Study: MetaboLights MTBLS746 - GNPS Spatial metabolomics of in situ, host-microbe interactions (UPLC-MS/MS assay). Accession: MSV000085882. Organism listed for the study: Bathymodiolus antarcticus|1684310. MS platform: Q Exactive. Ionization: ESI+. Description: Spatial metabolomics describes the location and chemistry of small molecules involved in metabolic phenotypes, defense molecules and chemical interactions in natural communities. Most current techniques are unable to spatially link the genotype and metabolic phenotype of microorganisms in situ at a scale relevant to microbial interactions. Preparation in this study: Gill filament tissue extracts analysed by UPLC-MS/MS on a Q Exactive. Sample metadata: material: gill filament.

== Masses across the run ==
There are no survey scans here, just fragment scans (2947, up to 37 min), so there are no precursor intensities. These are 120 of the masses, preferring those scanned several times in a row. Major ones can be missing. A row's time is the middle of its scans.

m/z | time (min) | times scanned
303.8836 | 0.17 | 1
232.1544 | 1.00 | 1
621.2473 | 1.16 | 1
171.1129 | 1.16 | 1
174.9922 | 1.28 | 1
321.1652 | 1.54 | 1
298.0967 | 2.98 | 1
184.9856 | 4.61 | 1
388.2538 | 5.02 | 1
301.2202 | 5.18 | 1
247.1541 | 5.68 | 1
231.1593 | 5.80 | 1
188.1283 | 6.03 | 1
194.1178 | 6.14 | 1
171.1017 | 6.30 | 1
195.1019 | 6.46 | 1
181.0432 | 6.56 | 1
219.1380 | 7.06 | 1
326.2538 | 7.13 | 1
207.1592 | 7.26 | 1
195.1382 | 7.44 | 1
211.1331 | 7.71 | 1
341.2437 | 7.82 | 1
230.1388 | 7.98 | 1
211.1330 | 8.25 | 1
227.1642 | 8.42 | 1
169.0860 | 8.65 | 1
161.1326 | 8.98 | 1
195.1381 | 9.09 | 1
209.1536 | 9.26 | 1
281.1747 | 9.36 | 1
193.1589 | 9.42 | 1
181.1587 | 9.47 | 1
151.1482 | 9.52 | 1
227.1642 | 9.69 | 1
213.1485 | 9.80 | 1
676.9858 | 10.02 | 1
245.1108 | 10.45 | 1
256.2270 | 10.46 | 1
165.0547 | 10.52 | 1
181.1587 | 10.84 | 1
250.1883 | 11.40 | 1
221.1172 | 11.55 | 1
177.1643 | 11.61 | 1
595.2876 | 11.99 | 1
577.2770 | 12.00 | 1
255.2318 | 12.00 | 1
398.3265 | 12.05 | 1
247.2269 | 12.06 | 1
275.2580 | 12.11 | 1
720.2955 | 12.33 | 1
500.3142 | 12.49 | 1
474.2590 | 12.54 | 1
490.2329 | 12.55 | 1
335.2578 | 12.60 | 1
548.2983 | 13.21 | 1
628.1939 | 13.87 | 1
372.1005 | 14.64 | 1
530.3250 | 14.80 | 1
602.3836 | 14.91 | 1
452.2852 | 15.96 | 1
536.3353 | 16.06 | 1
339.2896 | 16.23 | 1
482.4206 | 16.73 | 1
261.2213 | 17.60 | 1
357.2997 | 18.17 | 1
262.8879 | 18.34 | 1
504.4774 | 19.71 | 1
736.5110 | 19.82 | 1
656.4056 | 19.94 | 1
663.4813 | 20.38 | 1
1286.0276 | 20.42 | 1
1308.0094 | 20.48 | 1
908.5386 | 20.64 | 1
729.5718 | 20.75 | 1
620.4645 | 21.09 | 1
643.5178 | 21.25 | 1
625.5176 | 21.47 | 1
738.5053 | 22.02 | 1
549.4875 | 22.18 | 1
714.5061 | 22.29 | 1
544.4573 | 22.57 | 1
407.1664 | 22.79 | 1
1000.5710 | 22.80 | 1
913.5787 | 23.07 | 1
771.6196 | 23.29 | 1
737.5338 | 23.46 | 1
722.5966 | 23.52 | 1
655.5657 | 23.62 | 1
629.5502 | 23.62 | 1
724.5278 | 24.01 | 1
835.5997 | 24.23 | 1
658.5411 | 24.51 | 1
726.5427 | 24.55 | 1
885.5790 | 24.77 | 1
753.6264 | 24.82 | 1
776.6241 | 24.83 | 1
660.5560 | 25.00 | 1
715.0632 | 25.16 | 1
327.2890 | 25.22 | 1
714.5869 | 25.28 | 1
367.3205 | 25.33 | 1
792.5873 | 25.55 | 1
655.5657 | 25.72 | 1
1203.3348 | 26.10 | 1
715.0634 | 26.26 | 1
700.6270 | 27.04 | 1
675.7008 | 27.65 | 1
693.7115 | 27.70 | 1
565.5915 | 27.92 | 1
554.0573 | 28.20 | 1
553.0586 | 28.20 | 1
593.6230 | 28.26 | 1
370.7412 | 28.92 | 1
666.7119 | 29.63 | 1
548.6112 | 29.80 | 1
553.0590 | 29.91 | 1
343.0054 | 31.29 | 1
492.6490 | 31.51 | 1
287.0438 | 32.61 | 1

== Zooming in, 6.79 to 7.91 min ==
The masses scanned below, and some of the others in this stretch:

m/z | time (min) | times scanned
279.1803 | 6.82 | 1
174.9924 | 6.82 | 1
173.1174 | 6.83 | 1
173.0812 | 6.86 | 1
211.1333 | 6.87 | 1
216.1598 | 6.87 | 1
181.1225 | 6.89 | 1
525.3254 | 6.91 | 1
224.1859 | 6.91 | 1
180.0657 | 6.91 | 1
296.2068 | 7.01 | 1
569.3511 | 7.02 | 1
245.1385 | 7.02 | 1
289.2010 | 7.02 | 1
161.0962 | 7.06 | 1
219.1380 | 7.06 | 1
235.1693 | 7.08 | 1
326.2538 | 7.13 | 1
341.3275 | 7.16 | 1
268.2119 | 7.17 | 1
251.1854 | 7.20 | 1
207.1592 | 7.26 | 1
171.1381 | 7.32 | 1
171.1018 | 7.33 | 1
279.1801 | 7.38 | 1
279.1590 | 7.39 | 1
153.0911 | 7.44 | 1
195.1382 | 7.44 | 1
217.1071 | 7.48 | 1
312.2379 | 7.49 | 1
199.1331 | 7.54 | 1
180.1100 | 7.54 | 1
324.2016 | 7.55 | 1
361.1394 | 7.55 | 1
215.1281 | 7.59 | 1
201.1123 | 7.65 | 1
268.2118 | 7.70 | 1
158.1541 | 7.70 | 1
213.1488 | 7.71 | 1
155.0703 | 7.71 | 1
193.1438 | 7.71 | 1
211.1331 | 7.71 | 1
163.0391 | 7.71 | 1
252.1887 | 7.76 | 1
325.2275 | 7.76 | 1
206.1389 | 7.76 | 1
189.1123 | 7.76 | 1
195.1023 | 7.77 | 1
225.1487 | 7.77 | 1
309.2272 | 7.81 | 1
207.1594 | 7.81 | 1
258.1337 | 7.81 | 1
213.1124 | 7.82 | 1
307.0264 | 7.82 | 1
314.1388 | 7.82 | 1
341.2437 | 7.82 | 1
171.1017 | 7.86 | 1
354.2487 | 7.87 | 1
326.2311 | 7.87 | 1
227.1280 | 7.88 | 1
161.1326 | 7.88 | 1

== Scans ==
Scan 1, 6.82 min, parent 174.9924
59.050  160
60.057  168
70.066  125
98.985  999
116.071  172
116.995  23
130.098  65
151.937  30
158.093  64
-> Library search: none. Formula: undetermined.

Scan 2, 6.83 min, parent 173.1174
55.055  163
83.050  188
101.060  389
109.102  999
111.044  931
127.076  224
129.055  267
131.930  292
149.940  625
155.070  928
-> Assigned product ions: 111.044 C6H7O2+, 109.102 C8H13+, 101.060 C5H9O2+. Likely formula C9H16O3 ([M+H]+, ion C9H17O3+). Estimated probability 0.92.

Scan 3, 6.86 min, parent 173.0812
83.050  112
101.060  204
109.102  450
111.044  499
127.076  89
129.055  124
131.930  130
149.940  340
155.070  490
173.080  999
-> Fragment formulas: 155.070 C8H11O3+, 129.055 C6H9O3+, 111.044 C6H7O2+, 101.060 C5H9O2+. Ion formula C8H13O4+; adduct and structure open. Estimated probability 0.96.

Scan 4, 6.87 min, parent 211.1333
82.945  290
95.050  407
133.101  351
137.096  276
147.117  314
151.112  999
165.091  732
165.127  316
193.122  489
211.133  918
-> Assigned ions: 165.091 C10H13O2+, 151.112 C10H15O+. Ion formula C12H19O3+; adduct and structure open. Estimated probability 1.00.
Ranked candidates for C12H18O3 [M+H]+: Jasmonic acid, CCC=CCC1C(=O)CCC1CC(=O)O: 0.18; something else: 0.82

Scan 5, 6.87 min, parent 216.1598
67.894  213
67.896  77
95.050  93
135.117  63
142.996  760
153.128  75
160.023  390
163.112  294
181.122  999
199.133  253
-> Assigned ions: 199.133 C11H19O3+, 181.122 C11H17O2+, 163.112 C11H15O+. Likely formula C11H18O3 ([M+NH4]+, ion C11H22NO3+). Estimated probability 0.91.

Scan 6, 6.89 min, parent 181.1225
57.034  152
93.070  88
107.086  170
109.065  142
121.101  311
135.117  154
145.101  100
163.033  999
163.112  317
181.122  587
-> Peaks explained: 163.112 C11H15O+, 121.101 C9H13+. Ion formula C11H17O2+; adduct and structure open. Estimated probability 0.99.

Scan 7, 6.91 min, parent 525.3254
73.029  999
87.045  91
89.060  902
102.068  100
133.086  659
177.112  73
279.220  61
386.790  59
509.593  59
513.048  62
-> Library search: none. Formula candidates: C29H49O6S+, score 0.11. Low-mass fragments fit 133.086 C6H13O3+, 89.060 C4H9O2+, 87.045 C4H7O2+, 73.029 C3H5O2+. Often a marker: 133.086 (polyethylene glycol unit), 89.060 (polyethylene glycol unit); isomers are possible.

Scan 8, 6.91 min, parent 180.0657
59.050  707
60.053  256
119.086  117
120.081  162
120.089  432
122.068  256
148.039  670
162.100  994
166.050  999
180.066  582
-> Peaks explained: 166.050 C8H8NO3+, 148.039 C8H6NO2+, 59.050 C3H7O+. Likely formula C9H9NO3 ([M+H]+, ion C9H10NO3+). Estimated probability 0.75.
Ranked candidates for C9H9NO3 [M+H]+: methyl 5-ethenyl-6-oxo-1H-pyridine-3-carboxylate, C=Cc1cc(C(=O)OC)c[nH]c1=O: 0.07; methyl 3-methyl-4H-furo[3,2-b]pyrrole-5-carboxylate, COC(=O)c1cc2occ(C)c2[nH]1: 0.05; methyl 5-(cyanomethyl)-2-methylfuran-3-carboxylate, COC(=O)c1cc(CC#N)oc1C: 0.03; something else: 0.85

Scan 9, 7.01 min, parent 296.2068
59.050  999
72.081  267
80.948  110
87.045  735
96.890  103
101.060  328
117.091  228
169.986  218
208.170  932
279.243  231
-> Ion formula C13H30NO6+; adduct and structure open. A better scan would help confirm this. Estimated probability 0.95.

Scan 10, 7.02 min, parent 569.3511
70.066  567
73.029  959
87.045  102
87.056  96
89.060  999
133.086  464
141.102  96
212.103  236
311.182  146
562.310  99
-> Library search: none. Formula: undetermined. Low-mass fragments fit 89.060 C4H9O2+, 87.056 C3H7N2O+, 87.045 C4H7O2+, 73.029 C3H5O2+, 70.066 C4H8N+. Often a marker: 89.060 (polyethylene glycol unit), 70.066 (proline immonium); isomers are possible.

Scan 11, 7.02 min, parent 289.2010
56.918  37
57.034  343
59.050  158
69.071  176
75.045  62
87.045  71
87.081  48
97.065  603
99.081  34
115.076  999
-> Fragments: 115.076 C6H11O2+, 97.065 C6H9O+, 69.071 C5H9+, 57.034 C3H5O+. Tentative composition C15H29O5+. Estimated probability 0.77.

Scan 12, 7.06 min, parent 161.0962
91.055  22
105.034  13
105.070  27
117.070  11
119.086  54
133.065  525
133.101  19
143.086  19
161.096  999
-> Assigned product ions: 133.065 C9H9O+, 119.086 C9H11+, 105.070 C8H9+, 91.055 C7H7+. Ion formula C11H13O+; adduct and structure open. Estimated probability 1.00.

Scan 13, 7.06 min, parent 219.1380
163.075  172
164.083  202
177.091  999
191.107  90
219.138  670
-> Assigned ions: 191.107 C12H15O2+, 177.091 C11H13O2+, 163.075 C10H11O2+. Ion formula C14H19O2+; adduct and structure open. Estimated probability 0.99.

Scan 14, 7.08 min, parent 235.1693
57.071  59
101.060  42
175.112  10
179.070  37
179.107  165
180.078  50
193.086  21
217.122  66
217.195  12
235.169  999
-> Assigned ions: 179.107 C11H15O2+, 101.060 C5H9O2+, 57.071 C4H9+. Likely formula C15H22O2 ([M+H]+, ion C15H23O2+). Estimated probability 0.77.
Ranked candidates for C15H22O2 [M+H]+: 3,5-Ditert-butyl-4-hydroxybenzaldehyde, CC(C)(C)c1cc(C=O)cc(C(C)(C)C)c1O: 0.09; 3,5-Di-tert-butylsalicylaldehyde, CC(C)(C)c1cc(C=O)c(O)c(C(C)(C)C)c1: 0.07; methyl 4-(2,3-dimethylpentan-2-yl)benzoate, CCC(C)C(C)(C)c1ccc(C(=O)OC)cc1: 0.05; something else: 0.79

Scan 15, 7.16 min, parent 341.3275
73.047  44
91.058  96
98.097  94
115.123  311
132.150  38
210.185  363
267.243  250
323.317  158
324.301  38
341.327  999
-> Fragment formulas: 210.185 C13H24NO+, 115.123 C6H15N2+. Tentative composition C19H41N4O+. Estimated probability 0.55.

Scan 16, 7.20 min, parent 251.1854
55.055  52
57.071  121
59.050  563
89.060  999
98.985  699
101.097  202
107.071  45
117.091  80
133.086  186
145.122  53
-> Ion formula C12H27O5+; adduct and structure open. Estimated probability 0.96.

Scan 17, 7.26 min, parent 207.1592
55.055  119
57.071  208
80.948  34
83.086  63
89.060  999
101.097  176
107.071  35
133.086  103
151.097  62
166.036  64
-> Fragment formulas: 89.060 C4H9O2+, 57.071 C4H9+. Triethylene glycol monobutyl ether, CCCCOCCOCCOCCO; C10H22O4, [M+H]+. No standard was run. Estimated probability 0.95.
Ranked candidates for C10H22O4 [M+H]+: Triethylene glycol monobutyl ether, CCCCOCCOCCOCCO: 0.95; something else: 0.05

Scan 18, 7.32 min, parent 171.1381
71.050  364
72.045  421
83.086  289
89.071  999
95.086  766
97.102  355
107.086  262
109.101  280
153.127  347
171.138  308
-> Peaks explained: 153.127 C10H17O+, 97.102 C7H13+, 95.086 C7H11+, 71.050 C4H7O+. Likely formula C10H18O2 ([M+H]+, ion C10H19O2+). Estimated probability 0.94.

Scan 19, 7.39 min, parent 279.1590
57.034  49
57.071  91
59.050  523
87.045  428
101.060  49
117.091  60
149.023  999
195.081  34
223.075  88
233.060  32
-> Assigned product ions: 149.023 C8H5O3+, 59.050 C3H7O+. Likely formula C16H22O4 ([M+H]+, ion C16H23O4+). Estimated probability 0.97. Class: Benzene and substituted derivatives.

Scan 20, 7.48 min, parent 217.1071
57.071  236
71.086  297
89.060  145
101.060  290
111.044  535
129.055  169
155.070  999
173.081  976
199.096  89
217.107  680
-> Assigned product ions: 173.081 C8H13O4+, 155.070 C8H11O3+, 111.044 C6H7O2+, 101.060 C5H9O2+, 71.086 C5H11+, 57.071 C4H9+. [M+H]+ of C10H16O5; a weak lead is Lactone G (AA-DEG), O=C1CCCCC(=O)OCCOCCO1 or something close to it. Estimated probability 0.61.
Ranked candidates for C10H16O5 [M+H]+: Lactone G (AA-DEG), O=C1CCCCC(=O)OCCOCCO1: 0.30; something else: 0.70

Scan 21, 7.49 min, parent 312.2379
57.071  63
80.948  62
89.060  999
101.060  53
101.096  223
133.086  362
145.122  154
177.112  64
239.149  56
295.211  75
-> Peaks explained: 145.122 C8H17O2+, 133.086 C6H13O3+, 101.096 C6H13O+, 89.060 C4H9O2+. [M+NH4]+ of C14H30O6, probably 2-[2-[2-[2-(2-butoxyethoxy)ethoxy]ethoxy]ethoxy]ethanol, CCCCOCCOCCOCCOCCOCCO. Estimated probability 0.74.
Ranked candidates for C14H30O6 [M+NH4]+: 2-[2-[2-[2-(2-butoxyethoxy)ethoxy]ethoxy]ethoxy]ethanol, CCCCOCCOCCOCCOCCOCCO: 0.74; something else: 0.26

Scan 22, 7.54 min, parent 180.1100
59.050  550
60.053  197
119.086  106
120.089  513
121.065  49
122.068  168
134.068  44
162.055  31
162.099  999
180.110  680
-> Ion formula C11H15O2+; adduct and structure open. The selected precursor is its M+1 isotope peak.

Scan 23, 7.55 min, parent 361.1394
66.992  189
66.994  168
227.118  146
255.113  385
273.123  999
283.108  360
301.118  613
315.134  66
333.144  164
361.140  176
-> Likely formula C18H20N2O6 ([M+H]+, ion C18H21N2O6+).

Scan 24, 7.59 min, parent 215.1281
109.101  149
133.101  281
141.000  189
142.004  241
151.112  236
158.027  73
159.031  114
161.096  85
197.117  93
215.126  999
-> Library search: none. Formula: undetermined. Neutral losses: H2O to 197.117, 3 H2O to 161.096, CH2O2 + H2O to 151.112. Low-mass fragments fit 109.101 C8H13+.

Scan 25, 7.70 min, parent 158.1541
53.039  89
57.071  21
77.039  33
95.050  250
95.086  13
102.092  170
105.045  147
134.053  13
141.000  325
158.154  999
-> Assigned product ions: 102.092 C5H12NO+, 57.071 C4H9+, 53.039 C4H5+. Likely formula C9H19NO ([M+H]+, ion C9H20NO+).

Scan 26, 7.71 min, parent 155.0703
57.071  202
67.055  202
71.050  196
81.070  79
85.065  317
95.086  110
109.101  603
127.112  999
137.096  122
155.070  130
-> Likely formula C8H10O3 ([M+H]+, ion C8H11O3+). Much of the strong signal is not assigned to this ion.

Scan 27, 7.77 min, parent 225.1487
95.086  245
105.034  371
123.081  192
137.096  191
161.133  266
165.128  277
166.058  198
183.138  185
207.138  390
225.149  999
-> Assigned product ions: 207.138 C13H19O2+, 105.034 C7H5O+. Ion formula C13H21O3+; adduct and structure open. Estimated probability 0.99.

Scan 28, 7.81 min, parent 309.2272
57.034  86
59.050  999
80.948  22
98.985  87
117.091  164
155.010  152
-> Peaks explained: 117.091 C6H13O2+, 59.050 C3H7O+. Likely formula C15H32O6 ([M+H]+, ion C15H33O6+). Estimated probability 0.92.

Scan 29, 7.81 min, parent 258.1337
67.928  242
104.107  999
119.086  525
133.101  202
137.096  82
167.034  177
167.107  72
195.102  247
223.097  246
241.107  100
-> Fragment formulas: 223.097 C12H15O4+, 195.102 C11H15O3+, 133.101 C10H13+, 119.086 C9H11+. Ion formula C12H20NO5+; adduct and structure open. Estimated probability 0.98.

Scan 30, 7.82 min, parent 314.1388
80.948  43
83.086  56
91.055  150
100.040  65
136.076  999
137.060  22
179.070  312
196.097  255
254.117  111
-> Fragment formulas: 254.117 C16H16NO2+, 196.097 C10H14NO3+, 179.070 C10H11O3+, 136.076 C8H10NO+, 100.040 C4H6NO2+, 91.055 C7H7+. Likely formula C18H19NO4 ([M+H]+, ion C18H20NO4+). Estimated probability 0.96.
Ranked candidates for C18H19NO4 [M+H]+: COC(=O)C(Cc1ccc(O)cc1)NC(=O)Cc1ccccc1: 0.48; something else: 0.52

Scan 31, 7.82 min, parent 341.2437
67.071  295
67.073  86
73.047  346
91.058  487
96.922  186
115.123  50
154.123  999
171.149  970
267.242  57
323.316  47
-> Tentative composition C18H33N2O4+. Estimated probability 0.75.

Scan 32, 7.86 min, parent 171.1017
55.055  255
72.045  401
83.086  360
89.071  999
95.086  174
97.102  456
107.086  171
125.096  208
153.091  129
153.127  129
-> Fragments: 97.102 C7H13+, 83.086 C6H11+, 55.055 C4H7+. Likely formula C9H14O3 ([M+H]+, ion C9H15O3+). Estimated probability 0.73.

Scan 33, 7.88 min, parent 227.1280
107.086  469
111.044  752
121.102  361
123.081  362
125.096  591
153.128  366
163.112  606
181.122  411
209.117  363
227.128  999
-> Assigned product ions: 163.112 C11H15O+, 125.096 C8H13O+, 111.044 C6H7O2+, 107.086 C8H11+. Likely formula C12H18O4 ([M+H]+, ion C12H19O4+). Estimated probability 0.82.

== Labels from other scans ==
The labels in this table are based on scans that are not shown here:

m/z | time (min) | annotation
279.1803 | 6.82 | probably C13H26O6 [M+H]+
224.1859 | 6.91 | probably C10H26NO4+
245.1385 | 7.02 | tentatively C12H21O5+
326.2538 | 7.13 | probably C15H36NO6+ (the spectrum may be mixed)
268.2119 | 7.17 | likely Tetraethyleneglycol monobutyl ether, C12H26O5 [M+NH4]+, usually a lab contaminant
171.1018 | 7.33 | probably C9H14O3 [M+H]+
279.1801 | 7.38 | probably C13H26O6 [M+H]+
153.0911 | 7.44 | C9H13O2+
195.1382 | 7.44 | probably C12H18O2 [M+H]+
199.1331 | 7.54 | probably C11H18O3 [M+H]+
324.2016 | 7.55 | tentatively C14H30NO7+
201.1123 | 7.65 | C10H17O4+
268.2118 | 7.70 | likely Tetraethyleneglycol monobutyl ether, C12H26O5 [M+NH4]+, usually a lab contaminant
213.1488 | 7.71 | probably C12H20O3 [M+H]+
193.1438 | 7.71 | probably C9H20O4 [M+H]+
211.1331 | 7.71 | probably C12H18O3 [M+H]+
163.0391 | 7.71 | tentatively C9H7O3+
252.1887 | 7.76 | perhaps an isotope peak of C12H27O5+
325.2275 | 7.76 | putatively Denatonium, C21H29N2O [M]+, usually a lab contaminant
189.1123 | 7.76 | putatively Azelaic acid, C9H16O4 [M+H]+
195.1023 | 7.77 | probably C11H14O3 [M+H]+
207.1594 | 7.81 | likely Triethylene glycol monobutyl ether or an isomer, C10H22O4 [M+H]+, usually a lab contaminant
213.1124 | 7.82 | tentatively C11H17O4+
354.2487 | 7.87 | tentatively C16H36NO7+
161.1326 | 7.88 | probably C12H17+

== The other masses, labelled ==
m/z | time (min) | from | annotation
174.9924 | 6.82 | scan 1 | unassigned
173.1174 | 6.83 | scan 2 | probably C9H16O3 [M+H]+
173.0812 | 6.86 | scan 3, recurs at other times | C8H13O4+ (perhaps background, or a peak's tail)
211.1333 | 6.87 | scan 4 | C12H19O3+
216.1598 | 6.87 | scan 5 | probably C11H18O3 [M+NH4]+
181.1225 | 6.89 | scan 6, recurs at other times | C11H17O2+ (perhaps background, or a peak's tail)
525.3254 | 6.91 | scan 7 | unassigned
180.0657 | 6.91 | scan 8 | probably C9H9NO3 [M+H]+
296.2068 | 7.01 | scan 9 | probably C13H30NO6+
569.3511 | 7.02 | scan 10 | unassigned
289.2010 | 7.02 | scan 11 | tentatively C15H29O5+
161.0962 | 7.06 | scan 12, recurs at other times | C11H13O+ (perhaps background, or a peak's tail)
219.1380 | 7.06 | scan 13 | C14H19O2+
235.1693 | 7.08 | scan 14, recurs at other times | probably C15H22O2 [M+H]+ (perhaps background, or a peak's tail)
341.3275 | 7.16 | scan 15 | tentatively C19H41N4O+
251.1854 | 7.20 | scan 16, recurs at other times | C12H27O5+ (perhaps background, or a peak's tail)
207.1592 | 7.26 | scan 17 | Triethylene glycol monobutyl ether, C10H22O4 [M+H]+, usually a lab contaminant
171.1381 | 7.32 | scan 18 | probably C10H18O2 [M+H]+
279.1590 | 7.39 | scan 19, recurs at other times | probably C16H22O4 [M+H]+ (perhaps background, or a peak's tail)
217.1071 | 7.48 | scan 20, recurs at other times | tentatively Lactone G (AA-DEG) or an isomer, C10H16O5 [M+H]+, usually a lab contaminant (perhaps background, or a peak's tail)
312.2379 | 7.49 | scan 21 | likely 2-[2-[2-[2-(2-butoxyethoxy)ethoxy]ethoxy]ethoxy]ethanol, C14H30O6 [M+NH4]+, usually a lab contaminant
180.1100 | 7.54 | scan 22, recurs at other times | perhaps an isotope peak of C11H15O2+ (perhaps background, or a peak's tail)
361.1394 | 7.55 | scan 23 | probably C18H20N2O6 [M+H]+
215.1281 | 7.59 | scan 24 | unassigned
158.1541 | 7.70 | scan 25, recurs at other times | probably C9H19NO [M+H]+ (perhaps background, or a peak's tail)
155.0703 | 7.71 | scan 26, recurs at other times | probably C8H10O3 [M+H]+ (the spectrum may be mixed) (perhaps background, or a peak's tail)
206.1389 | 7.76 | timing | probably [M+NH4]+ of the molecule that gives 189.1123 (putatively Azelaic acid)
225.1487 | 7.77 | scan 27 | C13H21O3+
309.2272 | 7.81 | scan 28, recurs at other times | probably C15H32O6 [M+H]+ (perhaps background, or a peak's tail)
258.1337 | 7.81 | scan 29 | C12H20NO5+
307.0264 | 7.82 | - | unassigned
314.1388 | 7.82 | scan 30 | probably C18H19NO4 [M+H]+
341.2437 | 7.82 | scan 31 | tentatively C18H33N2O4+
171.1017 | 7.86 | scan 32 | probably C9H14O3 [M+H]+
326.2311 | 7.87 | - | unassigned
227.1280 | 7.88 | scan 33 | probably C12H18O4 [M+H]+

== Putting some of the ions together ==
- At 7.76 min, 2 masses probably come from one molecule, putatively Azelaic acid (C9H16O4): 189.1123 [M+H]+ and 206.1389 [M+NH4]+.